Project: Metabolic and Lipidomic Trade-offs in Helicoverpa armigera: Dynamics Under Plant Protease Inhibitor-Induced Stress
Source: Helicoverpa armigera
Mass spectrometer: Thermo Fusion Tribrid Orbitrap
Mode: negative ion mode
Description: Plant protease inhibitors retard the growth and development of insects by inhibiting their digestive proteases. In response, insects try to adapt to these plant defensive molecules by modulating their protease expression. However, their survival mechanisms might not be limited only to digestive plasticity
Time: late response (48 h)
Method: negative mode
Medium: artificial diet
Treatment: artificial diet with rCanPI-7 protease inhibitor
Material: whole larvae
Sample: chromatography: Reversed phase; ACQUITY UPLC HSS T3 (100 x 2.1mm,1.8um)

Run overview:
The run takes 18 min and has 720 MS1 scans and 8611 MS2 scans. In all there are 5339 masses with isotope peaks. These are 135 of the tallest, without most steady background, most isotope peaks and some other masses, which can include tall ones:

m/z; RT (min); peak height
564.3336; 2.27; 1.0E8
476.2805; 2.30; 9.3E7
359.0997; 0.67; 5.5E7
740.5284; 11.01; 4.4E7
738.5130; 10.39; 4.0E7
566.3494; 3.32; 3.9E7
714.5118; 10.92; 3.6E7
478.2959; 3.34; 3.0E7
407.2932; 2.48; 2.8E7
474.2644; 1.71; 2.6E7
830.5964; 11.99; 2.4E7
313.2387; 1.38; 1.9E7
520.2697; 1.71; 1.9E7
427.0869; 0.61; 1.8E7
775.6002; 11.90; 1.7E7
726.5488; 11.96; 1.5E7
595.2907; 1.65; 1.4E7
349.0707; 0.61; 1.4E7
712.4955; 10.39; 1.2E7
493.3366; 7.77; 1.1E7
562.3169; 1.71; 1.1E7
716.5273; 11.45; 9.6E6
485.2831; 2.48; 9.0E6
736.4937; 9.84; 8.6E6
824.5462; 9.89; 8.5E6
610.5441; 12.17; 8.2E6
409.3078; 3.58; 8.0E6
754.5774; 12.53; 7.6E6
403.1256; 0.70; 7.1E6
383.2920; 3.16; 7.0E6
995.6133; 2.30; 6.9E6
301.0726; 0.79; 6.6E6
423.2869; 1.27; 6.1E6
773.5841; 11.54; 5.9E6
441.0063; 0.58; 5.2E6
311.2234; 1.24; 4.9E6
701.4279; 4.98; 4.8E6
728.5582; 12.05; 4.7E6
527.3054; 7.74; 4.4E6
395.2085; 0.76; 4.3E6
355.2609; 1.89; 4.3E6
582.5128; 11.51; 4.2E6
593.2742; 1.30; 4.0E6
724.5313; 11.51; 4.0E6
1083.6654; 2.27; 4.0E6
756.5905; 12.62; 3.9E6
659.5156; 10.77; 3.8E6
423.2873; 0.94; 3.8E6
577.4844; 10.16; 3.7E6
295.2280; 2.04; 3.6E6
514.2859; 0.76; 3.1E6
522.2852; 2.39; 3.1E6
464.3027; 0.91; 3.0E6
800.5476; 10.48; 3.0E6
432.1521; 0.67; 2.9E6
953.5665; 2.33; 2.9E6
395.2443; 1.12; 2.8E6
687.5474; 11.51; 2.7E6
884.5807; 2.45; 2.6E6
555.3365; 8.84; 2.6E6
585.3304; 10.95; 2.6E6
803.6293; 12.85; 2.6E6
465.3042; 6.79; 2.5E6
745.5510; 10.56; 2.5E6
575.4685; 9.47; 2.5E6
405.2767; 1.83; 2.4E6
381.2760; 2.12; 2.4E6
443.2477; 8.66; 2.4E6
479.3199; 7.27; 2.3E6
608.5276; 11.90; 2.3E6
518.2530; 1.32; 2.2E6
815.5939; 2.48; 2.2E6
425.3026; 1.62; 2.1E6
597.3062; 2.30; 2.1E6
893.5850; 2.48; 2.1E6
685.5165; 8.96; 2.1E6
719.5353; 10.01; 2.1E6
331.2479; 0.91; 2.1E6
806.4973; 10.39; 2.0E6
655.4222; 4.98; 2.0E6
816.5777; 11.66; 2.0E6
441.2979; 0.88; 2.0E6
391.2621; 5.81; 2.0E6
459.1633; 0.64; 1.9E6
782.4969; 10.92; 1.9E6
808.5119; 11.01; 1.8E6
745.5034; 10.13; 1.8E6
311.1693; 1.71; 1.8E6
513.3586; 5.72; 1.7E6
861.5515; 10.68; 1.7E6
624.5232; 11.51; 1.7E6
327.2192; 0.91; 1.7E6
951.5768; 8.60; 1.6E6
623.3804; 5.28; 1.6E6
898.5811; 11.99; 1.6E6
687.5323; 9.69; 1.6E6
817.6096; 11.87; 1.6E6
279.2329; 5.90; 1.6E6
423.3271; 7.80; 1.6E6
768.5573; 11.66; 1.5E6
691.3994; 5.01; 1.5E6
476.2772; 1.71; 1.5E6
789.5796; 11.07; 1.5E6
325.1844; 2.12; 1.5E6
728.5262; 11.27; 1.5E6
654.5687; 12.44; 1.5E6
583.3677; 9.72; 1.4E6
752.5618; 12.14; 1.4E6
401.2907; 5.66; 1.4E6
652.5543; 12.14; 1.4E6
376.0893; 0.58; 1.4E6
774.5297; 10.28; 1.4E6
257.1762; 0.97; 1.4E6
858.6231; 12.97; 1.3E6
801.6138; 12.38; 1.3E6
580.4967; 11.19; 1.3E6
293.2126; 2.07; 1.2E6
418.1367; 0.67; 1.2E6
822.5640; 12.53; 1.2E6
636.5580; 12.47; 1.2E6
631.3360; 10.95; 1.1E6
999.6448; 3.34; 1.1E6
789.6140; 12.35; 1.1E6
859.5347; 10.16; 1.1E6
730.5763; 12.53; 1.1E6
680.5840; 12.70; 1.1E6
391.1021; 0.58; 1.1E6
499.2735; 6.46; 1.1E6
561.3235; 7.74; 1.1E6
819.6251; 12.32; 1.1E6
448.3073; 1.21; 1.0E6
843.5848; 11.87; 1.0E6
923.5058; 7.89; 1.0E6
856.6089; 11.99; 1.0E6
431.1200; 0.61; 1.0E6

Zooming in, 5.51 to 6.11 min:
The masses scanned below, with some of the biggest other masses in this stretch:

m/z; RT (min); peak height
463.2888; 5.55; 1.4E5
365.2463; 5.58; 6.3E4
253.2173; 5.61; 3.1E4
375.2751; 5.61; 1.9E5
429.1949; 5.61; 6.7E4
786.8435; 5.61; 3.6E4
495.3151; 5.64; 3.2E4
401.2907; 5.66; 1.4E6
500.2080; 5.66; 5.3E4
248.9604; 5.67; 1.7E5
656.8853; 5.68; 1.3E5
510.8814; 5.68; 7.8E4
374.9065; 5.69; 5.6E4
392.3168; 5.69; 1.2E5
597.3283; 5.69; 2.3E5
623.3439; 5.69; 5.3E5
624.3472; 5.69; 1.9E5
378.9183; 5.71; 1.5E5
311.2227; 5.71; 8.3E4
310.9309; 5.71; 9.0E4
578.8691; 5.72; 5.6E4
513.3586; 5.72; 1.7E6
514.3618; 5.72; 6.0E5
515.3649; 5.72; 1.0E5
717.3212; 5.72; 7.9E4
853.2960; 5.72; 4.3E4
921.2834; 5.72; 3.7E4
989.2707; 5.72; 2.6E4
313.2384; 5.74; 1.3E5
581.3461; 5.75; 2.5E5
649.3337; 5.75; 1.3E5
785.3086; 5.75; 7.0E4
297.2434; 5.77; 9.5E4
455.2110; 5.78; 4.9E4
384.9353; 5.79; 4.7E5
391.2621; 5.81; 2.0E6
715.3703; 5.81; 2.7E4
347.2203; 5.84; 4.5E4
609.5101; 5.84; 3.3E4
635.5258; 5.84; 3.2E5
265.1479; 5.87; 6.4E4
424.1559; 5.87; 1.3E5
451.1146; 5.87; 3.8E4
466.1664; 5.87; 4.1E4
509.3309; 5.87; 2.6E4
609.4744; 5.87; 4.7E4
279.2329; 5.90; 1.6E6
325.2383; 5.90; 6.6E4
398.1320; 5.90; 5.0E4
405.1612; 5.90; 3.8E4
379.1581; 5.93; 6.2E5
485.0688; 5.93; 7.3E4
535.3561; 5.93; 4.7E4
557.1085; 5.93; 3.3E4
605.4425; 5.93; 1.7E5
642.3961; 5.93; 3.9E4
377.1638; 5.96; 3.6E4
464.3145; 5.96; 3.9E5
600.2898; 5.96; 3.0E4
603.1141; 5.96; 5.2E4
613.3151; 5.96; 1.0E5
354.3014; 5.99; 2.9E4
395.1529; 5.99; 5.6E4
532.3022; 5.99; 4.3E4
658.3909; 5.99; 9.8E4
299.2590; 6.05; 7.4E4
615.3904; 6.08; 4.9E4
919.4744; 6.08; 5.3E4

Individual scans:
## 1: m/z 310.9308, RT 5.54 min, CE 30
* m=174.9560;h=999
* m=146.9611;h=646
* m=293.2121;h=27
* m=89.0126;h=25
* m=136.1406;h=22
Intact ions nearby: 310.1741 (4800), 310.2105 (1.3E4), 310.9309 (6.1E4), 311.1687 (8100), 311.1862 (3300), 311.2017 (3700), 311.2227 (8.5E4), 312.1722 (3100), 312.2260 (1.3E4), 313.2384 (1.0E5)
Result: Reads as inorganic or metal-containing ion. The spectrum may be mixed.

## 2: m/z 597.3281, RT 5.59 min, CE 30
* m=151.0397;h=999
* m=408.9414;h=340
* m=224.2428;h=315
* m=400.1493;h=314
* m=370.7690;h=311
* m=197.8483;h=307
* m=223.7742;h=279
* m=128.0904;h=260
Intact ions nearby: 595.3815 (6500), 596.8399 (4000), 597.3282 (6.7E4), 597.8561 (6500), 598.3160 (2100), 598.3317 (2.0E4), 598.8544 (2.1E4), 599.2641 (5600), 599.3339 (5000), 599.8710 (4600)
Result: Tentative composition C31H49O11-. This scan alone may not settle the call. Some main peaks are unassigned, so the spectrum may be mixed.

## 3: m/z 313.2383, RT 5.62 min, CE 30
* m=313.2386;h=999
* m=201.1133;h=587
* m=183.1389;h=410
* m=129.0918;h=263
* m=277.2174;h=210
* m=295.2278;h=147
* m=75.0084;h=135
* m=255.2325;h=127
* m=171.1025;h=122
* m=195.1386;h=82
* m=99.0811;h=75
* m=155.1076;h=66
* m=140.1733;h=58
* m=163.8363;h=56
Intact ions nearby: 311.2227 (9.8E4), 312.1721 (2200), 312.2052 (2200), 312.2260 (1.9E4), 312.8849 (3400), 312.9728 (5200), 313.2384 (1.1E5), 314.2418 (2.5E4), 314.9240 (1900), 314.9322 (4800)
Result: Likely the lipid FA 18:1;O2 (C18H34O4, [M-H]-).
Peaks:
75.0084 C2H3O3-
99.0811 C6H11O-
129.0918 C7H13O2-
155.1076 C9H15O2-
171.1025 C9H15O3-
183.1389 C11H19O2-
195.1386 C12H19O2-
201.1133 C10H17O4-
255.2325 C16H31O2- loss of C2H2O2
277.2174 C18H29O2- loss of 2 H2O
295.2278 C18H31O3- loss of H2O
313.2386 C18H33O4- precursor

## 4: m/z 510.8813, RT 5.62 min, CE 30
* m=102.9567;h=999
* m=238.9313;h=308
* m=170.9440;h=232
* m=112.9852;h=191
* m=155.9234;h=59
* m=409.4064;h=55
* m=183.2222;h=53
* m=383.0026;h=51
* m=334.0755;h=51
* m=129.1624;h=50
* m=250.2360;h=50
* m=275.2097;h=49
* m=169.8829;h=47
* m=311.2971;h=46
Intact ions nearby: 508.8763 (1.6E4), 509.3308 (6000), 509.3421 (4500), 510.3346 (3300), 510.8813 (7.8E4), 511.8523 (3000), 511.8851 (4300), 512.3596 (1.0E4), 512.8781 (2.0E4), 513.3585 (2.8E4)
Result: Reads as inorganic or metal-containing ion.

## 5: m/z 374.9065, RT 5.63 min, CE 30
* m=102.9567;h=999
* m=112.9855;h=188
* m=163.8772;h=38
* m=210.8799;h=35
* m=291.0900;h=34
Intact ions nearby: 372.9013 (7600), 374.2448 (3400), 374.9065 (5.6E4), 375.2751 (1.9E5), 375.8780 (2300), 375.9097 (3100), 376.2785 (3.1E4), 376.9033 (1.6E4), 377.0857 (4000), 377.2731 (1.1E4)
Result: Reads as inorganic or metal-containing ion. The spectrum may be mixed.

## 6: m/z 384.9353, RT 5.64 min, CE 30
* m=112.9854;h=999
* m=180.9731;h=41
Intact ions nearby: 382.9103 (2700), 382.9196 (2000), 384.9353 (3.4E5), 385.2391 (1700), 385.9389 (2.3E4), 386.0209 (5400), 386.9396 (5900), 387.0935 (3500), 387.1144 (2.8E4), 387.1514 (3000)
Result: Likely salt cluster ion: C6O6F9Na2-.

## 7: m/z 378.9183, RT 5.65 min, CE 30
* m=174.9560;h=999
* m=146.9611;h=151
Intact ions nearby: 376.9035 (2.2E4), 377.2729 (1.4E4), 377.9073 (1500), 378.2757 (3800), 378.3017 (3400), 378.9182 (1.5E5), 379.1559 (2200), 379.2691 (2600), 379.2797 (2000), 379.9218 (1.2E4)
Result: Reads as inorganic or metal-containing ion.

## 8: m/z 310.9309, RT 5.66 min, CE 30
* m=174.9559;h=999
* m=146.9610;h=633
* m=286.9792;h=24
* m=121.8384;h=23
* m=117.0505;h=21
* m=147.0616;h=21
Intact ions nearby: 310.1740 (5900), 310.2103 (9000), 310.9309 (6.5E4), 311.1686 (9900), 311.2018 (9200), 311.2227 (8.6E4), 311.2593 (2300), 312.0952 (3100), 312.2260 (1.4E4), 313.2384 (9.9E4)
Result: Reads as inorganic or metal-containing ion. This scan alone may not settle the call. The spectrum may be mixed.

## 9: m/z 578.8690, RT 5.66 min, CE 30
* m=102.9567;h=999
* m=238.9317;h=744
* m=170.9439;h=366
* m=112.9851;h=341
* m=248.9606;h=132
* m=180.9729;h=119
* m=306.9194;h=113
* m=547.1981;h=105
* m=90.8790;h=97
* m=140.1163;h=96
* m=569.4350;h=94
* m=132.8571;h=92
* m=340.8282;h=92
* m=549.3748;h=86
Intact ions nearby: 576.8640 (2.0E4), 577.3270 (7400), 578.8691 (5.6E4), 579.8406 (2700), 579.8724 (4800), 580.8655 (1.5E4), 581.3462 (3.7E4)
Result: Reads as inorganic or metal-containing ion.

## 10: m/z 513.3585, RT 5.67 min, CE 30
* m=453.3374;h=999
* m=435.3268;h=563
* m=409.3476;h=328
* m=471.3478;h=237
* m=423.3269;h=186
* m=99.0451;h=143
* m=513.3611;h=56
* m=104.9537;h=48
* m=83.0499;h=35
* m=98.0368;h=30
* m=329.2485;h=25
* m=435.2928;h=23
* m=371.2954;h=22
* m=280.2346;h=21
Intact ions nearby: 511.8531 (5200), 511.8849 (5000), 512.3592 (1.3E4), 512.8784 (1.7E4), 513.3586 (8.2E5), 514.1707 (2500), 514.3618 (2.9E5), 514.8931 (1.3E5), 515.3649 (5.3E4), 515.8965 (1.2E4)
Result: Tentative composition C32H49O5-.
Peaks:
99.0451 C5H7O2-
409.3476 C29H45O-
423.3269 C29H43O2- loss of C3H6O3
435.3268 C30H43O2- loss of C2H6O3
453.3374 C30H45O3- loss of C2H4O2
471.3478 C30H47O4- loss of C2H2O
513.3611 C32H49O5- precursor

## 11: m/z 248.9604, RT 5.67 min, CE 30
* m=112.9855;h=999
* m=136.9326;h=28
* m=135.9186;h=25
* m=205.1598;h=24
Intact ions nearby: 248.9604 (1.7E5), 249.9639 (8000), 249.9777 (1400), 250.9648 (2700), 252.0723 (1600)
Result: Reads as inorganic or metal-containing ion.

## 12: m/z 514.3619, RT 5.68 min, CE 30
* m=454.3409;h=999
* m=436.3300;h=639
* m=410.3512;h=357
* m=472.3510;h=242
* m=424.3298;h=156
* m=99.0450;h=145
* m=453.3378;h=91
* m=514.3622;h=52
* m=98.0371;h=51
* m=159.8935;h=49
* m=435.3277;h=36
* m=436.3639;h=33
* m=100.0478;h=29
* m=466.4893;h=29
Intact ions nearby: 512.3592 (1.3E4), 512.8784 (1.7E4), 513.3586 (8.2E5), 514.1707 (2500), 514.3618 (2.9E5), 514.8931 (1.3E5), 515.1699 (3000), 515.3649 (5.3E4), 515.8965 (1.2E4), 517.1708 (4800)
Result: Tentative composition C32H49O5-. What was isolated is the M+1 isotope of that ion.

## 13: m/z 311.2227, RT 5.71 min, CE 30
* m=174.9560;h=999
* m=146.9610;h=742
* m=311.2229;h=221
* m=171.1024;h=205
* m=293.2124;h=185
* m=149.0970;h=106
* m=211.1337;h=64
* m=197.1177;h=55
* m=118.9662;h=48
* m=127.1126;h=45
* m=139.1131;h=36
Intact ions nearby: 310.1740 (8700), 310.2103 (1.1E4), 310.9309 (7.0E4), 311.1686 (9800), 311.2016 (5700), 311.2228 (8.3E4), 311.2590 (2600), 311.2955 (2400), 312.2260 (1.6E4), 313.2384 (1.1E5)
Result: Tentative composition C18H31O4-. May be an in-source fragment. Some main peaks are unassigned, so the spectrum may be mixed. The spectrum may be mixed.

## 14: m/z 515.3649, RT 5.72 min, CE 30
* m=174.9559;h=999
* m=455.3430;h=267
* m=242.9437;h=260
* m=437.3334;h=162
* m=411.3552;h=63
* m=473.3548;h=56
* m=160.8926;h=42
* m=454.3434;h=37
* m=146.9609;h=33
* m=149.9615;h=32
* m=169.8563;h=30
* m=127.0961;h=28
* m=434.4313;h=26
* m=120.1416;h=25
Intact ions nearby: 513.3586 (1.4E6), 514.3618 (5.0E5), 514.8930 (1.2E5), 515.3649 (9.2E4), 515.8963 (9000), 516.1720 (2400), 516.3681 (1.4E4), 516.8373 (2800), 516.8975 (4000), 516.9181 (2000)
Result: Tentative composition C32H49O5-. What was isolated is the M+2 isotope of that ion. The spectrum may be mixed.

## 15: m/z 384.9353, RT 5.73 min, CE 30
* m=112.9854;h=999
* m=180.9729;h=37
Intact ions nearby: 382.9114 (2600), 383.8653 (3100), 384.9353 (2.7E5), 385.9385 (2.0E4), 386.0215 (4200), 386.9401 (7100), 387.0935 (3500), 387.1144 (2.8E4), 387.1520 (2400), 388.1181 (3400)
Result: Likely salt cluster ion: C6O6F9Na2-.

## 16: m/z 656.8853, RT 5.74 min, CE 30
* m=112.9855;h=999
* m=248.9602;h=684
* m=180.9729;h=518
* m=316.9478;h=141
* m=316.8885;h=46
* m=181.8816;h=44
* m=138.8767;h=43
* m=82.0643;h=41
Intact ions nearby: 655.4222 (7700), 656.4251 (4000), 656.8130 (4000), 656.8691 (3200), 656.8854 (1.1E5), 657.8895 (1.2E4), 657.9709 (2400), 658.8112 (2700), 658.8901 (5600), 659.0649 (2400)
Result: Reads as inorganic or metal-containing ion.

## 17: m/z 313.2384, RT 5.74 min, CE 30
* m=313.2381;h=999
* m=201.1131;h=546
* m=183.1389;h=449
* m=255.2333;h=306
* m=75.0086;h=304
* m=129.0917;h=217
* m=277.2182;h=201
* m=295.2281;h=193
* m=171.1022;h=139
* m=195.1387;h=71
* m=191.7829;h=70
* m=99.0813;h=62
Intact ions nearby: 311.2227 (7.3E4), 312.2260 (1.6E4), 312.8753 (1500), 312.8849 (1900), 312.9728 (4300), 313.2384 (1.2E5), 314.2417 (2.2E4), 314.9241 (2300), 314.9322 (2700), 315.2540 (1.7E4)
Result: Likely the lipid FA 18:1;O2 (C18H34O4, [M-H]-).
Peaks:
75.0086 C2H3O3-
99.0813 C6H11O-
129.0917 C7H13O2-
171.1022 C9H15O3-
183.1389 C11H19O2-
195.1387 C12H19O2-
201.1131 C10H17O4-
255.2333 C16H31O2- loss of C2H2O2
277.2182 C18H29O2- loss of 2 H2O
295.2281 C18H31O3- loss of H2O
313.2381 C18H33O4- precursor

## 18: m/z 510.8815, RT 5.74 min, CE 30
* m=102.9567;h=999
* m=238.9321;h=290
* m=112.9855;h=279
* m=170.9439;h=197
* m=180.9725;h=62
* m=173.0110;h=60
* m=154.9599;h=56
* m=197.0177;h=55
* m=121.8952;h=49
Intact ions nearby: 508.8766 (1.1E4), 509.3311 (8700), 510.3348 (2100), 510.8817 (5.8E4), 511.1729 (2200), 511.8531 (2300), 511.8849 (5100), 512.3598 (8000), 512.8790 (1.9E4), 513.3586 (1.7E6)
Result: Reads as inorganic or metal-containing ion.

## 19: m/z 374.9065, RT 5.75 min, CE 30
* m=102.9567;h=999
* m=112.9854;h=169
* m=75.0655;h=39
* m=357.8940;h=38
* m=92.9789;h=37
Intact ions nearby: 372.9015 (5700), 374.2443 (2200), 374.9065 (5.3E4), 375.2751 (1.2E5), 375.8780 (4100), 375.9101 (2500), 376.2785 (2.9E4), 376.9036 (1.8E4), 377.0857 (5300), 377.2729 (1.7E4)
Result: Reads as inorganic or metal-containing ion. The spectrum may be mixed.

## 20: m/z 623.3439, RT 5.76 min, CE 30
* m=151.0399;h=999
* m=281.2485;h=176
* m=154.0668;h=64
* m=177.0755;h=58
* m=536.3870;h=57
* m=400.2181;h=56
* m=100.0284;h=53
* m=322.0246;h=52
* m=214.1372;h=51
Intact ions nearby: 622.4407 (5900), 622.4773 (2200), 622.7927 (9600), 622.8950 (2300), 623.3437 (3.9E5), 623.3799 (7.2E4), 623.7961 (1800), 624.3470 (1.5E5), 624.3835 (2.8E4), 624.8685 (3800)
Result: Tentative composition C33H51O11-.
Peaks:
151.0399 C8H7O3-
281.2485 C18H33O2-

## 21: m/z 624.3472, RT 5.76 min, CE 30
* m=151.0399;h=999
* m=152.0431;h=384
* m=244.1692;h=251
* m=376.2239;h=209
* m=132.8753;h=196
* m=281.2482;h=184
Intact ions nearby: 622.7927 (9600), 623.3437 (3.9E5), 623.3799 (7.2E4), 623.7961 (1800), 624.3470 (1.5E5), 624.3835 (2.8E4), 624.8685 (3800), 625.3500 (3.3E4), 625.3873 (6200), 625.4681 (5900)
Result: Tentative composition C33H51O11-. What was isolated is the M+1 isotope of that ion.

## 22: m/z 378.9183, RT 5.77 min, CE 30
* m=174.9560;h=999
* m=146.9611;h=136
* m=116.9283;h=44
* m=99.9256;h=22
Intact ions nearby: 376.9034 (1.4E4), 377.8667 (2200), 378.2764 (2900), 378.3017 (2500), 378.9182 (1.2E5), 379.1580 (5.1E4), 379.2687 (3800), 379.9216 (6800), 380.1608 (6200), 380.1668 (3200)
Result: Reads as inorganic or metal-containing ion. This scan alone may not settle the call.

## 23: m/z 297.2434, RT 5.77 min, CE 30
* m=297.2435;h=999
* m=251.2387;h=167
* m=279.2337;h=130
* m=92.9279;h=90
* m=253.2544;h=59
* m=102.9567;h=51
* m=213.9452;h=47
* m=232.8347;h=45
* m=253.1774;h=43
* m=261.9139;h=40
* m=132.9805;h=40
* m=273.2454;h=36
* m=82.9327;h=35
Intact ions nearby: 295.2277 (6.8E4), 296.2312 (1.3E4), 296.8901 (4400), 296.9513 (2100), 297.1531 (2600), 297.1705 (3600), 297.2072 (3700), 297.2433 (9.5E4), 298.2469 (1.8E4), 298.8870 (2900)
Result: Tentative composition C18H33O3-.

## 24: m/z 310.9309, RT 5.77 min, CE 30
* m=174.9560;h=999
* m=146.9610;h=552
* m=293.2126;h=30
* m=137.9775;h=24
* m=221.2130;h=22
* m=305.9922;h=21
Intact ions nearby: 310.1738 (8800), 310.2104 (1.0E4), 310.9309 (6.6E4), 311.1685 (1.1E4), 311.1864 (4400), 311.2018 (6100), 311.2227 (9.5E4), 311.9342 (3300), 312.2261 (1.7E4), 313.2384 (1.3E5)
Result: Reads as inorganic or metal-containing ion. The spectrum may be mixed.

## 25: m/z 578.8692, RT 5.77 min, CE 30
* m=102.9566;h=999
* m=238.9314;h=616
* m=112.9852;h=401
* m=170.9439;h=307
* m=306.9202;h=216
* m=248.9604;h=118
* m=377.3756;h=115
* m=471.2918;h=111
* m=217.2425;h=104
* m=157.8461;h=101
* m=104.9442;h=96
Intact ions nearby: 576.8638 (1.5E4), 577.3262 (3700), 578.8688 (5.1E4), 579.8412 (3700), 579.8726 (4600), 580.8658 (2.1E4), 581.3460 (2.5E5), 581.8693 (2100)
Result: Reads as inorganic or metal-containing ion.

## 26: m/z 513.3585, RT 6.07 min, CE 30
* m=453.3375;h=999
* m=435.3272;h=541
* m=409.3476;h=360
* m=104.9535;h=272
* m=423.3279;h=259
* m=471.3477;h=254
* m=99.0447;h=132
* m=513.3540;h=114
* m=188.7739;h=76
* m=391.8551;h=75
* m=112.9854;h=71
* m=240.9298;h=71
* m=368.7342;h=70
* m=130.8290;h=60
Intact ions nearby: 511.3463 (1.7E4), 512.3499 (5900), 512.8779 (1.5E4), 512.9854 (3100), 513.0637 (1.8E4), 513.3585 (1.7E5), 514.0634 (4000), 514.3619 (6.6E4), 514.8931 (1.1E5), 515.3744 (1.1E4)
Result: Tentative composition C32H49O5-.
Peaks:
99.0447 C5H7O2-
409.3476 C29H45O-
423.3279 C29H43O2- loss of C3H6O3
435.3272 C30H43O2- loss of C2H6O3
453.3375 C30H45O3- loss of C2H4O2
471.3477 C30H47O4- loss of C2H2O
513.3540 C32H49O5- precursor

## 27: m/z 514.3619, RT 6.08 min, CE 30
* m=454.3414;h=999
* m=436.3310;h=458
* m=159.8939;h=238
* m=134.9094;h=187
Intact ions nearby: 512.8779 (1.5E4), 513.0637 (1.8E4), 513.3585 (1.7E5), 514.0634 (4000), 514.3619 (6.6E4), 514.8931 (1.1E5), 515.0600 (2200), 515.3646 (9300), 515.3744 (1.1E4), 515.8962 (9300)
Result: Tentative composition C32H49O5-. What was isolated is the M+1 isotope of that ion. The spectrum may be mixed.

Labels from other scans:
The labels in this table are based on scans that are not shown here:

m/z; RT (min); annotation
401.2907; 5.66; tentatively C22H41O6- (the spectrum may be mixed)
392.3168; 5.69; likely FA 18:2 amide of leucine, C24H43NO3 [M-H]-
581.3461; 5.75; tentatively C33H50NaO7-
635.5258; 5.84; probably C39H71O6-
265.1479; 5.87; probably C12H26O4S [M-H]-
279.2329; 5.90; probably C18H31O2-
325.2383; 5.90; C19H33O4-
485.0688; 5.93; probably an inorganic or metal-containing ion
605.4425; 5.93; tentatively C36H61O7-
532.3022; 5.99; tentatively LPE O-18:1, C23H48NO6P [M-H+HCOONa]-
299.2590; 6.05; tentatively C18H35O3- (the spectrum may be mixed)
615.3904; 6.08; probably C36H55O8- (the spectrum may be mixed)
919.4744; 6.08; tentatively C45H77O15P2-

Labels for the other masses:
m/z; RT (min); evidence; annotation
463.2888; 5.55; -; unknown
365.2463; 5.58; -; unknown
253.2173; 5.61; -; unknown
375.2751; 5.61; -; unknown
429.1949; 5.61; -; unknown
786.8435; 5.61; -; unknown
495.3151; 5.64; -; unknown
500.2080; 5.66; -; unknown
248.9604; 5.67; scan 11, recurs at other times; probably an inorganic or metal-containing ion (perhaps background, or a peak's tail)
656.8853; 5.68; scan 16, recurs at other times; probably an inorganic or metal-containing ion (perhaps background, or a peak's tail)
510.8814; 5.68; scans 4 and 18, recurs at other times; probably an inorganic or metal-containing ion (perhaps background, or a peak's tail)
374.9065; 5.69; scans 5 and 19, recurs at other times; probably an inorganic or metal-containing ion (perhaps background, or a peak's tail)
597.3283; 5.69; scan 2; tentatively C31H49O11- (the spectrum may be mixed)
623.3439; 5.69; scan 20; tentatively C33H51O11-
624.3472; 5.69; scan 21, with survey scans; probably an isotope peak of 623.3439
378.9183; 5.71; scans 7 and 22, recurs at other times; probably an inorganic or metal-containing ion (perhaps background, or a peak's tail)
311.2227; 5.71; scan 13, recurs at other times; tentatively C18H31O4- (the spectrum may be mixed) (perhaps background, or a peak's tail)
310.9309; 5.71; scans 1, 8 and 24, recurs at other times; probably an inorganic or metal-containing ion (perhaps background, or a peak's tail)
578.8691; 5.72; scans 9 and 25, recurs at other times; probably an inorganic or metal-containing ion (perhaps background, or a peak's tail)
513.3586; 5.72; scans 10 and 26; tentatively C32H49O5-
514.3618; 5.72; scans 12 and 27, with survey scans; probably an isotope peak of 513.3586
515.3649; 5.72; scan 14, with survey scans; probably an isotope peak of 513.3586
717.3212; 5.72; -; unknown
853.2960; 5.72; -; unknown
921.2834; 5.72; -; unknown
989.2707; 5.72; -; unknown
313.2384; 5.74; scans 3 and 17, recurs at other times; likely FA 18:1;O2, C18H34O4 [M-H]- (perhaps background, or a peak's tail)
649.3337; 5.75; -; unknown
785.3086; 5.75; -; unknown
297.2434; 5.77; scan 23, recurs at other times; tentatively C18H33O3- (perhaps background, or a peak's tail)
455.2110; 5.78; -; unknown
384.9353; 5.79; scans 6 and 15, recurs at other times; probably a salt cluster ion (perhaps background, or a peak's tail)
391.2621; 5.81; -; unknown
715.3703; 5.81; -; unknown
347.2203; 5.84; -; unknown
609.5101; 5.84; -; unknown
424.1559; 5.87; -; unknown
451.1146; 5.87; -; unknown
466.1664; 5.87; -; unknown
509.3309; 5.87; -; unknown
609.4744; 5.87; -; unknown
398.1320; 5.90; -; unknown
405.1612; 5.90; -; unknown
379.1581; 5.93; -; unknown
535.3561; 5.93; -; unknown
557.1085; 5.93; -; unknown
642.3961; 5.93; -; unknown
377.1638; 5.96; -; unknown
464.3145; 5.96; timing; probably [M-H]- of the molecule that gives 532.3022 (tentatively LPE O-18:1)
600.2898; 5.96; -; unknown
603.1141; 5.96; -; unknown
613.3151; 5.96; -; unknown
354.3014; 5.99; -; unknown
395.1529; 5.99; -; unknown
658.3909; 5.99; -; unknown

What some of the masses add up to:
- At 5.99 min, 2 masses probably come from one molecule, tentatively LPE O-18:1 (C23H48NO6P): 532.3022 [M-H+HCOONa]- and 464.3145 [M-H]-.